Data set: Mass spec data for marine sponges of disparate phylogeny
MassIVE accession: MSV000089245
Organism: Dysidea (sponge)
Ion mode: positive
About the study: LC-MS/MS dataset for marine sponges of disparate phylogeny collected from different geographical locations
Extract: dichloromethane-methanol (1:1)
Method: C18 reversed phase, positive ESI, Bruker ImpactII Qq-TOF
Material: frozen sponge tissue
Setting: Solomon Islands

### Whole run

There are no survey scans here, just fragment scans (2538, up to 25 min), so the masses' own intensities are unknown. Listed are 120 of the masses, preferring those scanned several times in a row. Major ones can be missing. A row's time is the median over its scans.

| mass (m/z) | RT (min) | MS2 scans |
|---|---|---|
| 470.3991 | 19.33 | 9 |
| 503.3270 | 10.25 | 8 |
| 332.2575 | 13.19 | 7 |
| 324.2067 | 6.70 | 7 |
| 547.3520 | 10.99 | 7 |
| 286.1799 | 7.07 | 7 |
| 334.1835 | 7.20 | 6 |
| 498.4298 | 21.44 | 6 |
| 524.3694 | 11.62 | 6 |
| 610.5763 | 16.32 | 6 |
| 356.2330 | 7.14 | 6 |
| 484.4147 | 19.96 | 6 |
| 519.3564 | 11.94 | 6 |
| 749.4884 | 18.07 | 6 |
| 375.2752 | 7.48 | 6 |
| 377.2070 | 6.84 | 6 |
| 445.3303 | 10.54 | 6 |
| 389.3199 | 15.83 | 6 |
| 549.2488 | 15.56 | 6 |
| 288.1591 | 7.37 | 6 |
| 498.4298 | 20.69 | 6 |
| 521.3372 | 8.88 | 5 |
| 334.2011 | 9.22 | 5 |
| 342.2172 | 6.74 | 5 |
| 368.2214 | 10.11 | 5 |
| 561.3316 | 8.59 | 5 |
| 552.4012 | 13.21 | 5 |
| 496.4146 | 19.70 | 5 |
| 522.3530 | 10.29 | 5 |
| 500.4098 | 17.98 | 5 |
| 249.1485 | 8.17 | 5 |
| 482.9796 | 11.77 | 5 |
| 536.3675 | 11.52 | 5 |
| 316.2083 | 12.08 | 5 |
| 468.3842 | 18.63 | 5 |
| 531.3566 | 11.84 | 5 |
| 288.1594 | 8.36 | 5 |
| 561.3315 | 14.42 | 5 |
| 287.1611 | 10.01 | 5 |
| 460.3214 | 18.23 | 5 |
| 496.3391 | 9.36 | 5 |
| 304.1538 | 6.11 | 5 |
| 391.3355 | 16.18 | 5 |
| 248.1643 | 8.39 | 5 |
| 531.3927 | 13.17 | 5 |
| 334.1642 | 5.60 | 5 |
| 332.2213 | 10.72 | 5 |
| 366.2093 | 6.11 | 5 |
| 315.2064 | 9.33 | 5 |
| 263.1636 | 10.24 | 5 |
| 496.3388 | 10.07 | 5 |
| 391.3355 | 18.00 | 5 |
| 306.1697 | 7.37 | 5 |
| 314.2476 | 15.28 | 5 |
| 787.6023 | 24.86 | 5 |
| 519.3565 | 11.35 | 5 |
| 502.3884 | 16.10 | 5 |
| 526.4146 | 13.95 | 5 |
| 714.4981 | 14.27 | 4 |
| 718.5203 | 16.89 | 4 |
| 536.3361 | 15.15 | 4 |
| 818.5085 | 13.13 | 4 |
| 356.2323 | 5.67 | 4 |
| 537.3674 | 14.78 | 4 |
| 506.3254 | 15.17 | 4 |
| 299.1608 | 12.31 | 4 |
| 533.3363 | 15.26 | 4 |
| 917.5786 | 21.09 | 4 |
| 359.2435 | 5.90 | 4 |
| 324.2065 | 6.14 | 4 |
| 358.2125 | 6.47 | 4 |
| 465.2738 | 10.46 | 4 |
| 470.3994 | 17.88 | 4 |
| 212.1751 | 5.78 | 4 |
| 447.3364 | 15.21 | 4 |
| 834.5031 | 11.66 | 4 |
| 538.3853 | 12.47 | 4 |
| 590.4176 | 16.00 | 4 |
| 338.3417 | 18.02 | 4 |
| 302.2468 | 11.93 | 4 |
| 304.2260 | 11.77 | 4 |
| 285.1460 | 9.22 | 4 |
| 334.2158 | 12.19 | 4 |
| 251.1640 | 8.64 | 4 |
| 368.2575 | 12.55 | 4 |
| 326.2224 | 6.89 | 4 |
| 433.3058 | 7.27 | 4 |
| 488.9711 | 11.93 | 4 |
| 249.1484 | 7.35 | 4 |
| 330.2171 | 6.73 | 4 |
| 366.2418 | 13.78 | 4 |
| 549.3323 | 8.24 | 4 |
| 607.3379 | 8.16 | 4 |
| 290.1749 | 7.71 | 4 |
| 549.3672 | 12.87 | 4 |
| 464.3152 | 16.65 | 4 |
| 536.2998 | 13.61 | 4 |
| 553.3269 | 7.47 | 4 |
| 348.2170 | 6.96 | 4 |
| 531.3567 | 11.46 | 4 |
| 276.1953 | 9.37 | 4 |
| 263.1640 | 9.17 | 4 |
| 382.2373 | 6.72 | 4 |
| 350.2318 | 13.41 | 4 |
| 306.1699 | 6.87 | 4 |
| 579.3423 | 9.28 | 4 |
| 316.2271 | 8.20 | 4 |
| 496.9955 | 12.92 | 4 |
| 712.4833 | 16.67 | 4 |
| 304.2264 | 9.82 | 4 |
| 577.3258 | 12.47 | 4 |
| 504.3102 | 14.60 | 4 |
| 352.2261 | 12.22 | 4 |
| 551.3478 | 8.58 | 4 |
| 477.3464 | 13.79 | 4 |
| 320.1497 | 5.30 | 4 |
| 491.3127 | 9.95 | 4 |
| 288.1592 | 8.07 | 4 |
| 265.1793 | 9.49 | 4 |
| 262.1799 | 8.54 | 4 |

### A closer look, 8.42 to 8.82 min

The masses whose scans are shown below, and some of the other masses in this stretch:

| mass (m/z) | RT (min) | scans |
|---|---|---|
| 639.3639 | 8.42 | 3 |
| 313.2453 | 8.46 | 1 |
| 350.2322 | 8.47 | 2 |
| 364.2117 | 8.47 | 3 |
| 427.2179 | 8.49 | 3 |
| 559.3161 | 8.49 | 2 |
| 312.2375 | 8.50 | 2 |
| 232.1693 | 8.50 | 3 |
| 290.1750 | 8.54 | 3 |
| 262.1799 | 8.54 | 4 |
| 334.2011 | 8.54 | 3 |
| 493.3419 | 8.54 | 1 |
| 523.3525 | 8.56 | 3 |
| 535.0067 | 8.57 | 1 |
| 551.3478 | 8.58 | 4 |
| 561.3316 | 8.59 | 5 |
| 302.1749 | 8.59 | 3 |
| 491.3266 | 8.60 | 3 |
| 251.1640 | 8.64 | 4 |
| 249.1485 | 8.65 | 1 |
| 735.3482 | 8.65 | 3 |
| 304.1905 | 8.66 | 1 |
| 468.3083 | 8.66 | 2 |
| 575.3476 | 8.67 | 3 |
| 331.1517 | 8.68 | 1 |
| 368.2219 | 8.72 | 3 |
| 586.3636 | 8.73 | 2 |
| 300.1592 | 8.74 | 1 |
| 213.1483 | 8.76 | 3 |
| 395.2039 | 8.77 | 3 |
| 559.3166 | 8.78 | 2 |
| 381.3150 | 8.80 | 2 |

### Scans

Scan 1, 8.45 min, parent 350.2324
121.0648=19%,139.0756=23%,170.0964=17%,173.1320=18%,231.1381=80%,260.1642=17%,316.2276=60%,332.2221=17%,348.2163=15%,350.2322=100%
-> The ion is C20H32NO4+. (p = 1.00).
Peak assignments:
  121.0648 C8H9O+
  139.0756 C8H11O2+
  170.0964 C12H12N+
  173.1320 C13H17+
  231.1381 C15H19O2+
  260.1642 C16H22NO2+ (C4H10O2 lost)
  332.2221 C20H30NO3+ (H2O lost)
  350.2322 C20H32NO4+ precursor

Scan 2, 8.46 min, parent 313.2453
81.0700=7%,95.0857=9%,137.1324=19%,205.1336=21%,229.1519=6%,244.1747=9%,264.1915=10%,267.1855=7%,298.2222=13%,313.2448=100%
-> Fragments with one fitting formula: 95.0857 C7H11+, 81.0700 C6H9+.

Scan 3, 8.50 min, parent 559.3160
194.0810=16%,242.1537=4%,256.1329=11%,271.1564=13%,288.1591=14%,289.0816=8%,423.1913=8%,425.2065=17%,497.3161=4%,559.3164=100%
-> No annotation.

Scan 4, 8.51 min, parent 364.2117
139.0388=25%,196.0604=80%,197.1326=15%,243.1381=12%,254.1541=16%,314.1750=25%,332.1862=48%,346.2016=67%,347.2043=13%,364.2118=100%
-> Best ion formula, uncertain: C20H30NO5+. (p = 0.65).
Peak assignments:
  139.0388 C7H7O3+
  196.0604 C9H10NO4+
  197.1326 C15H17+
  243.1381 C16H19O2+
  254.1541 C17H20NO+
  314.1750 C19H24NO3+
  332.1862 C19H26NO4+ (CH4O lost)
  346.2016 C20H28NO4+ (H2O lost)
  364.2118 C20H30NO5+ precursor

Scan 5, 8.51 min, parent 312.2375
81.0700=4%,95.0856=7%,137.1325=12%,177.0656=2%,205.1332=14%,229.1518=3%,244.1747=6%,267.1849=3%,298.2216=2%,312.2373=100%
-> Precursor loses C5H8 to 244.1747. Fragments with one fitting formula: 137.1325 C10H17+, 95.0856 C7H11+, 81.0700 C6H9+.

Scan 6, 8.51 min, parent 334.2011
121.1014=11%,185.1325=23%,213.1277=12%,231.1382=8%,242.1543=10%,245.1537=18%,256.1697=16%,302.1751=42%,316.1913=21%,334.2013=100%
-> Ion C19H28NO4+, likely [M+H]+ of C19H27NO4; structure open. (p = 0.79).
Peak assignments:
  185.1325 C14H17+
  213.1277 C15H17O+
  231.1382 C15H19O2+
  242.1543 C16H20NO+ (C3H8O3 lost)
  245.1537 C16H21O2+ (C3H7NO2 lost)
  256.1697 C17H22NO+ (C2H6O3 lost)
  302.1751 C18H24NO3+ (CH4O lost)
  316.1913 C19H26NO3+ (H2O lost)
  334.2013 C19H28NO4+ precursor

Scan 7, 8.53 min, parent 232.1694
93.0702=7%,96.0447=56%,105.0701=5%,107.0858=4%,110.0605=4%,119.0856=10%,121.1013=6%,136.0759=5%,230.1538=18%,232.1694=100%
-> The ion is C15H22NO+. (p = 0.99).
Peak assignments:
  93.0702 C7H9+
  96.0447 C5H6NO+
  105.0701 C8H9+
  107.0858 C8H11+
  110.0605 C6H8NO+
  119.0856 C9H11+
  136.0759 C8H10NO+ (C7H12 lost)
  232.1694 C15H22NO+ precursor

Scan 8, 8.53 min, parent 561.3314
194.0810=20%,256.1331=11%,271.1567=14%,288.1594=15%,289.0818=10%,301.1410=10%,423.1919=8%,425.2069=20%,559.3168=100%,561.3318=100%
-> Best ion formula, uncertain: C34H45N2O5+.

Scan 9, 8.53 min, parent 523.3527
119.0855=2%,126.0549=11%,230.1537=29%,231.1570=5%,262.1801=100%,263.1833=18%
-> The ion is C32H47N2O4+. (p = 0.91).
Peak assignments:
  126.0549 C6H8NO2+
  230.1537 C15H20NO+
  262.1801 C16H24NO2+

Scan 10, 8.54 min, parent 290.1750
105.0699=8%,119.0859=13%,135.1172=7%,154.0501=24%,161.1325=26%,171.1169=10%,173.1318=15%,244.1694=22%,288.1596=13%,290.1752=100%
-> The ion is C17H24NO3+. (p = 1.00).
Peak assignments:
  105.0699 C8H9+
  119.0859 C9H11+
  154.0501 C7H8NO3+
  161.1325 C12H17+
  171.1169 C13H15+
  173.1318 C13H17+
  244.1694 C16H22NO+ (CH2O2 lost)
  290.1752 C17H24NO3+ precursor

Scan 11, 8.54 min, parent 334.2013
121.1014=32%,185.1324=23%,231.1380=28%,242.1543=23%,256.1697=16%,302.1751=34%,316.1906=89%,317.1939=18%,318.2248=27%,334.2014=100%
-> The ion is C19H28NO4+. (p = 0.90).
Peak assignments:
  185.1324 C14H17+
  231.1380 C15H19O2+
  242.1543 C16H20NO+ (C3H8O3 lost)
  256.1697 C17H22NO+ (C2H6O3 lost)
  302.1751 C18H24NO3+ (CH4O lost)
  316.1906 C19H26NO3+ (H2O lost)
  334.2014 C19H28NO4+ precursor

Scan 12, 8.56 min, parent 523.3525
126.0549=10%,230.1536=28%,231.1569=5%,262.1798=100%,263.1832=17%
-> The ion is C32H47N2O4+. (p = 0.91).
Peak assignments:
  126.0549 C6H8NO2+
  230.1536 C15H20NO+
  262.1798 C16H24NO2+

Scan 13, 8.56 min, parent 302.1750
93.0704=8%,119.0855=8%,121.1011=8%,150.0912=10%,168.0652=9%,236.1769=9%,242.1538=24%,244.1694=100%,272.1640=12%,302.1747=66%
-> Best ion formula, uncertain: C18H24NO3+. (p = 0.77).
Peak assignments:
  93.0704 C7H9+
  119.0855 C9H11+
  150.0912 C9H12NO+
  168.0652 C8H10NO3+
  242.1538 C16H20NO+ (C2H4O2 lost)
  244.1694 C16H22NO+ (C2H2O2 lost)
  272.1640 C17H22NO2+ (CH2O lost)
  302.1747 C18H24NO3+ precursor

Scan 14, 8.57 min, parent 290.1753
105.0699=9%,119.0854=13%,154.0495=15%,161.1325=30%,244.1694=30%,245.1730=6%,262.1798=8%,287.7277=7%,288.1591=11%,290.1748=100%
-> The ion is C17H24NO3+. (p = 1.00).
Peak assignments:
  105.0699 C8H9+
  119.0854 C9H11+
  154.0495 C7H8NO3+
  161.1325 C12H17+
  244.1694 C16H22NO+ (CH2O2 lost)
  262.1798 C16H24NO2+ (CO lost)
  290.1748 C17H24NO3+ precursor

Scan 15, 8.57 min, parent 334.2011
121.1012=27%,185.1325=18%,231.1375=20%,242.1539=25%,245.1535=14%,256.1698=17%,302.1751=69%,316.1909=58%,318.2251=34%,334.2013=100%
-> Ion C19H28NO4+, likely [M+H]+ of C19H27NO4; structure open. (p = 0.77).
Peak assignments:
  185.1325 C14H17+
  231.1375 C15H19O2+
  242.1539 C16H20NO+ (C3H8O3 lost)
  245.1535 C16H21O2+ (C3H7NO2 lost)
  256.1698 C17H22NO+ (C2H6O3 lost)
  302.1751 C18H24NO3+ (CH4O lost)
  316.1909 C19H26NO3+ (H2O lost)
  334.2013 C19H28NO4+ precursor

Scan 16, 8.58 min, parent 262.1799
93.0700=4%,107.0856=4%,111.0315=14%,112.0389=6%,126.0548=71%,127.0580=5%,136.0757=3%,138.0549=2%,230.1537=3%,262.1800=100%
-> Ion C16H24NO2+, likely [M+H]+ of C16H23NO2; structure open. (p = 0.85).
Peak assignments:
  93.0700 C7H9+
  107.0856 C8H11+
  111.0315 C5H5NO2+•
  112.0389 C5H6NO2+
  126.0548 C6H8NO2+
  136.0757 C8H10NO+
  230.1537 C15H20NO+ (CH4O lost)
  262.1800 C16H24NO2+ precursor

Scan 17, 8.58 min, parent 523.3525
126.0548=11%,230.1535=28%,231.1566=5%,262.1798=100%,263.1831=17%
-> Appears at about the same time as scan 16, and together they fit one molecule, C16H23NO2, as [M+H]+ there and [2M+H]+ here. So this ion is probably C32H47N2O4+.
Peak assignments:
  126.0548 C6H8NO2+
  230.1535 C15H20NO+
  262.1798 C16H24NO2+

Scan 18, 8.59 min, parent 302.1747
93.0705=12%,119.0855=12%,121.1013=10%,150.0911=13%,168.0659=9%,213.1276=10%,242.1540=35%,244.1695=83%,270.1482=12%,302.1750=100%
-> Best ion formula, uncertain: C18H24NO3+. (p = 0.77).
Peak assignments:
  93.0705 C7H9+
  119.0855 C9H11+
  150.0911 C9H12NO+
  168.0659 C8H10NO3+
  213.1276 C15H17O+ (C3H7NO2 lost)
  242.1540 C16H20NO+ (C2H4O2 lost)
  244.1695 C16H22NO+ (C2H2O2 lost)
  270.1482 C17H20NO2+ (CH4O lost)
  302.1750 C18H24NO3+ precursor

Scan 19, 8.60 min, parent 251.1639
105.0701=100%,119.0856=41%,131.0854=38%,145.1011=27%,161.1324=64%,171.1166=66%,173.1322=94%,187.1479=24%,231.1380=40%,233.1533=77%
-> Level 3: related to the [M+H-H2O]+ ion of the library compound, CC1CCC2(C)C(CO)=CCCC2C1(C)CCC(=CC(=O)O)CO, with -C5H8 (-68.0626 Da). That gives C15H23O3+. The formula is firmer than the structure.
Peak assignments:
  105.0701 C8H9+
  119.0856 C9H11+
  131.0854 C10H11+
  145.1011 C11H13+
  161.1324 C12H17+ (C3H6O3 lost)
  171.1166 C13H15+
  173.1322 C13H17+ (C2H6O3 lost)
  187.1479 C14H19+ (CH2O2 + H2O lost)
  233.1533 C15H21O2+ (H2O lost)

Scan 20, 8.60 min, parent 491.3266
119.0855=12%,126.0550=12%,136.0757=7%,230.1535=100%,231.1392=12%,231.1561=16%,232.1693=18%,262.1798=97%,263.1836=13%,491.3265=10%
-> Best ion formula, uncertain: C31H43N2O3+. (p = 0.58).
Peak assignments:
  119.0855 C9H11+
  126.0550 C6H8NO2+
  136.0757 C8H10NO+
  230.1535 C15H20NO+
  232.1693 C15H22NO+
  262.1798 C16H24NO2+
  491.3265 C31H43N2O3+ precursor

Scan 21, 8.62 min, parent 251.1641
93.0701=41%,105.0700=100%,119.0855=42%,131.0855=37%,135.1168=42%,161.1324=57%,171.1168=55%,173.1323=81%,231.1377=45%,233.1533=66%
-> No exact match. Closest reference: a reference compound, CC1CCC2(C)C(CO)=CCCC2C1(C)CCC(=CC(=O)O)CO ([M+H-H2O]+ 319.2268), shifted by -68.0626 (-C5H8). Ion formula C15H23O3+. The scaffold is a hypothesis.
Peak assignments:
  93.0701 C7H9+
  105.0700 C8H9+
  119.0855 C9H11+
  131.0855 C10H11+
  161.1324 C12H17+ (C3H6O3 lost)
  171.1168 C13H15+
  173.1323 C13H17+ (C2H6O3 lost)
  233.1533 C15H21O2+ (H2O lost)

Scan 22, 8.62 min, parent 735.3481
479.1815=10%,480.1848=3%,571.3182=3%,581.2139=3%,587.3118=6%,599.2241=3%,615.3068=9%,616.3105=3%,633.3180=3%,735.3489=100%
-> Ranked ion formulas (unconfirmed): C40H51N2O11+ 0.44.

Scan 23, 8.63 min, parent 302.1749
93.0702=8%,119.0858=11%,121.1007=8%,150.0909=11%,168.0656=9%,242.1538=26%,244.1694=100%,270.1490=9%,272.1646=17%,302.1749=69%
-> The ion is C18H24NO3+. (p = 1.00).
Peak assignments:
  93.0702 C7H9+
  119.0858 C9H11+
  150.0909 C9H12NO+
  168.0656 C8H10NO3+
  242.1538 C16H20NO+ (C2H4O2 lost)
  244.1694 C16H22NO+ (C2H2O2 lost)
  270.1490 C17H20NO2+ (CH4O lost)
  272.1646 C17H22NO2+ (CH2O lost)
  302.1749 C18H24NO3+ precursor

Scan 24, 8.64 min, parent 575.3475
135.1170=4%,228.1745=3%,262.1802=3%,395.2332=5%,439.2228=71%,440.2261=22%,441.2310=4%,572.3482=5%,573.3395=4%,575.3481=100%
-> Ranked ion formulas (unconfirmed): C35H47N2O5+ 0.12.

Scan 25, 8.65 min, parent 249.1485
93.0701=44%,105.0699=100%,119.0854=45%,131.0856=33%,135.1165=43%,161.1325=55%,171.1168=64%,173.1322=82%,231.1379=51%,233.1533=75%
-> Ion C15H21O3+, likely [M+H]+ of C15H20O3; structure open. (p = 0.89).
Peak assignments:
  93.0701 C7H9+
  105.0699 C8H9+
  119.0854 C9H11+
  131.0856 C10H11+
  161.1325 C12H17+ (C3H4O3 lost)
  171.1168 C13H15+ (C2H6O3 lost)
  173.1322 C13H17+ (C2H4O3 lost)
  231.1379 C15H19O2+ (H2O lost)

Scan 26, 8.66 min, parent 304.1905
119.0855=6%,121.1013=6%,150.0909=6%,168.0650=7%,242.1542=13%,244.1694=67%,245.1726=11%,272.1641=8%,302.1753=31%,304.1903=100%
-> The ion is C18H26NO3+. (p = 0.99).
Peak assignments:
  119.0855 C9H11+
  150.0909 C9H12NO+
  168.0650 C8H10NO3+
  242.1542 C16H20NO+ (C2H6O2 lost)
  244.1694 C16H22NO+ (C2H4O2 lost)
  272.1641 C17H22NO2+ (CH4O lost)
  304.1903 C18H26NO3+ precursor

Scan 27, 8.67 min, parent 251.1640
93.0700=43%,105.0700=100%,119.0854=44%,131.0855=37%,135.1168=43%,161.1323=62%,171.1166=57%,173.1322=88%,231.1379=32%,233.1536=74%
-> Level 3: related to the [M+H-H2O]+ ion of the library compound, CC1CCC2(C)C(CO)=CCCC2C1(C)CCC(=CC(=O)O)CO, with -C5H8 (-68.0626 Da). That gives C15H23O3+. The formula is firmer than the structure.
Peak assignments:
  93.0700 C7H9+
  105.0700 C8H9+
  119.0854 C9H11+
  131.0855 C10H11+
  161.1323 C12H17+ (C3H6O3 lost)
  171.1166 C13H15+
  173.1322 C13H17+ (C2H6O3 lost)
  233.1536 C15H21O2+ (H2O lost)

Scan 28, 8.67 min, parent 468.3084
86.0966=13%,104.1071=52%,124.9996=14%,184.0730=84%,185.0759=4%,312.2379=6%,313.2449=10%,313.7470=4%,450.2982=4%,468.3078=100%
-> LPC 14:0, C22H46NO7P, [M+H]+; lysophosphatidylcholine by its class-specific fragments. Branching and the place of the chain on the backbone are not determined.
Peak assignments:
  86.0966 C5H12N+
  104.1071 C5H14NO+
  124.9996 C2H6O4P+
  184.0730 C5H15NO4P+
  450.2982 C22H45NO6P+ (H2O lost)
  468.3078 C22H47NO7P+ precursor

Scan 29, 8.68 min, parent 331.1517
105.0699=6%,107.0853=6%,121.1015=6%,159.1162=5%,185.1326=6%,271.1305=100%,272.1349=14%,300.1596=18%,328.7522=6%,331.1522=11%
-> Best ion formula, uncertain: C17H24NaO5+. (p = 0.51).
Peak assignments:
  105.0699 C8H9+
  107.0853 C8H11+
  159.1162 C12H15+
  185.1326 C14H17+
  271.1305 C15H20NaO3+ (C2H4O2 lost)
  331.1522 C17H24NaO5+ precursor

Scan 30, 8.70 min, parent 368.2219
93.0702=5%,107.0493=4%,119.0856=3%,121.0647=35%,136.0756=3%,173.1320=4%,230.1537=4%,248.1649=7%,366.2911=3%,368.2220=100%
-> Best ion formula, uncertain: C23H30NO3+. (p = 0.84).
Peak assignments:
  93.0702 C7H9+
  107.0493 C7H7O+
  119.0856 C9H11+
  121.0647 C8H9O+
  136.0756 C8H10NO+
  173.1320 C13H17+
  230.1537 C15H20NO+
  248.1649 C15H22NO2+
  368.2220 C23H30NO3+ precursor

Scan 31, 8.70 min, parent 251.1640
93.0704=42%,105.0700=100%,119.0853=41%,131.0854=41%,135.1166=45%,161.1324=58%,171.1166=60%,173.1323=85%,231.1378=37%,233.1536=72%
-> Level 3: related to the [M+H-H2O]+ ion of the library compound, CC1CCC2(C)C(CO)=CCCC2C1(C)CCC(=CC(=O)O)CO, with -C5H8 (-68.0626 Da). That gives C15H23O3+. The formula is firmer than the structure.
Peak assignments:
  93.0704 C7H9+
  105.0700 C8H9+
  119.0853 C9H11+
  131.0854 C10H11+
  161.1324 C12H17+ (C3H6O3 lost)
  171.1166 C13H15+
  173.1323 C13H17+ (C2H6O3 lost)
  233.1536 C15H21O2+ (H2O lost)

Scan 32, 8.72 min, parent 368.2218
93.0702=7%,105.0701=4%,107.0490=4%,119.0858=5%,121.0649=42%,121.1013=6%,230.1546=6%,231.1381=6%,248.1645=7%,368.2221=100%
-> Best ion formula, uncertain: C23H30NO3+. (p = 0.84).
Peak assignments:
  93.0702 C7H9+
  105.0701 C8H9+
  107.0490 C7H7O+
  119.0858 C9H11+
  121.0649 C8H9O+
  230.1546 C15H20NO+
  231.1381 C15H19O2+
  248.1645 C15H22NO2+

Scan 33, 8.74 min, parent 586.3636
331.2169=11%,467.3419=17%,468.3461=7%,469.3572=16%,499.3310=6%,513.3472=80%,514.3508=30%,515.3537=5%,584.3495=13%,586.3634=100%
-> Ranked ion formulas (unconfirmed): C34H53NO5P+ 0.13.

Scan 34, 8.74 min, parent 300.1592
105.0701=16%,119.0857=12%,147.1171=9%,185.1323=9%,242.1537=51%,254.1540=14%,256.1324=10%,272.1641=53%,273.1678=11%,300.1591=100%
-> The ion is C18H22NO3+. (p = 0.98).
Peak assignments:
  105.0701 C8H9+
  119.0857 C9H11+
  147.1171 C11H15+
  185.1323 C14H17+
  242.1537 C16H20NO+ (C2H2O2 lost)
  254.1540 C17H20NO+ (CH2O2 lost)
  256.1324 C16H18NO2+ (C2H4O lost)
  272.1641 C17H22NO2+ (CO lost)
  300.1591 C18H22NO3+ precursor

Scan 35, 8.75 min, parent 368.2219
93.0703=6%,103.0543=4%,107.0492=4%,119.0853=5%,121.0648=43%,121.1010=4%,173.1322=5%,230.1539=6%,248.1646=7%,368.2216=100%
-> Best ion formula, uncertain: C23H30NO3+. (p = 0.84).
Peak assignments:
  93.0703 C7H9+
  103.0543 C8H7+
  107.0492 C7H7O+
  119.0853 C9H11+
  121.0648 C8H9O+
  173.1322 C13H17+
  230.1539 C15H20NO+
  248.1646 C15H22NO2+
  368.2216 C23H30NO3+ precursor

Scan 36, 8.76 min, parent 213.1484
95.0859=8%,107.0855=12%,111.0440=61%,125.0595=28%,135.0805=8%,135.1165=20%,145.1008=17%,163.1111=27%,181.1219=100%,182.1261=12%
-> The ion is C12H21O3+. (p = 1.00).
Peak assignments:
  95.0859 C7H11+
  107.0855 C8H11+
  111.0440 C6H7O2+
  125.0595 C7H9O2+ (C5H12O lost)
  135.0805 C9H11O+
  145.1008 C11H13+
  163.1111 C11H15O+
  181.1219 C11H17O2+ (CH4O lost)

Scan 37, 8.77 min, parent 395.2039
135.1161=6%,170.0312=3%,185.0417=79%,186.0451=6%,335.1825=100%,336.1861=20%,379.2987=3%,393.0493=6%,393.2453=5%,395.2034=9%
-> Precursor loses C2H4O2 to 335.1825. Ranked ion formulas (unconfirmed): C19H32NaO7+ 0.20.

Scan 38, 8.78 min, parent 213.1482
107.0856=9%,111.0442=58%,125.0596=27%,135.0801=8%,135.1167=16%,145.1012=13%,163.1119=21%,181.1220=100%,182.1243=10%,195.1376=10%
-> The ion is C12H21O3+. (p = 1.00).
Peak assignments:
  107.0856 C8H11+
  111.0442 C6H7O2+
  125.0596 C7H9O2+ (C5H12O lost)
  135.0801 C9H11O+
  145.1012 C11H13+
  163.1119 C11H15O+
  181.1220 C11H17O2+ (CH4O lost)
  195.1376 C12H19O2+ (H2O lost)

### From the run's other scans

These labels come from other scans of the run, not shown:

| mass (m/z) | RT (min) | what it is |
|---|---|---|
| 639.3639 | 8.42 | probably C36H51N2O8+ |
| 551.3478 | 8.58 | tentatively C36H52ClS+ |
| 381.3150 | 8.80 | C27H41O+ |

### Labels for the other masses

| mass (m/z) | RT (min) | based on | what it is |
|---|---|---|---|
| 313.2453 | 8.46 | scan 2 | unlabelled |
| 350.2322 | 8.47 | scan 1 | C20H32NO4+ |
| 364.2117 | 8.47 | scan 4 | tentatively C20H30NO5+ |
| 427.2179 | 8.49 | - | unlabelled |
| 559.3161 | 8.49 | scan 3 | unlabelled |
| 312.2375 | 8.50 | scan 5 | unlabelled |
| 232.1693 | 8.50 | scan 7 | C15H22NO+ |
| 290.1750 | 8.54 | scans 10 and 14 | C17H24NO3+ |
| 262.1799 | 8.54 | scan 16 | probably C16H23NO2 [M+H]+ |
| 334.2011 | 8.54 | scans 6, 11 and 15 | probably C19H27NO4 [M+H]+ |
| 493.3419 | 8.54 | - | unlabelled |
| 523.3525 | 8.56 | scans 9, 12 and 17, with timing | probably [2M+H]+ of the molecule that gives 262.1799 (C16H23NO2) |
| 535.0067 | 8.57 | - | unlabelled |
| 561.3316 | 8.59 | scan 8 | tentatively C34H45N2O5+ |
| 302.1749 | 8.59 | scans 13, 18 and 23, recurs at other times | tentatively C18H24NO3+ (perhaps background, or a peak's tail) |
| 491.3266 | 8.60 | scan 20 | tentatively C31H43N2O3+ |
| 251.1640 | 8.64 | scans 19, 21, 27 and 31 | C15H23O3+ |
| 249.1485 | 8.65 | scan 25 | probably C15H20O3 [M+H]+ |
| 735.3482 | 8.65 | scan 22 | unlabelled |
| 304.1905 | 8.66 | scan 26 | C18H26NO3+ |
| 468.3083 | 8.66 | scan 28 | LPC 14:0, C22H46NO7P [M+H]+ |
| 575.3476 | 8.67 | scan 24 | unlabelled |
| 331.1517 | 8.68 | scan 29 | tentatively C17H24NaO5+ |
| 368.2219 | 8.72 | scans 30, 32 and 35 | tentatively C23H30NO3+ |
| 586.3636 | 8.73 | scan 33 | unlabelled |
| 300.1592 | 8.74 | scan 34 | C18H22NO3+ |
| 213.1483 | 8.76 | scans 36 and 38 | C12H21O3+ |
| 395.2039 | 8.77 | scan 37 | unlabelled |
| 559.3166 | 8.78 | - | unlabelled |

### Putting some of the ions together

- At 8.54 min, 2 masses probably come from one molecule, C16H23NO2: 262.1799 [M+H]+ and 523.3525 [2M+H]+.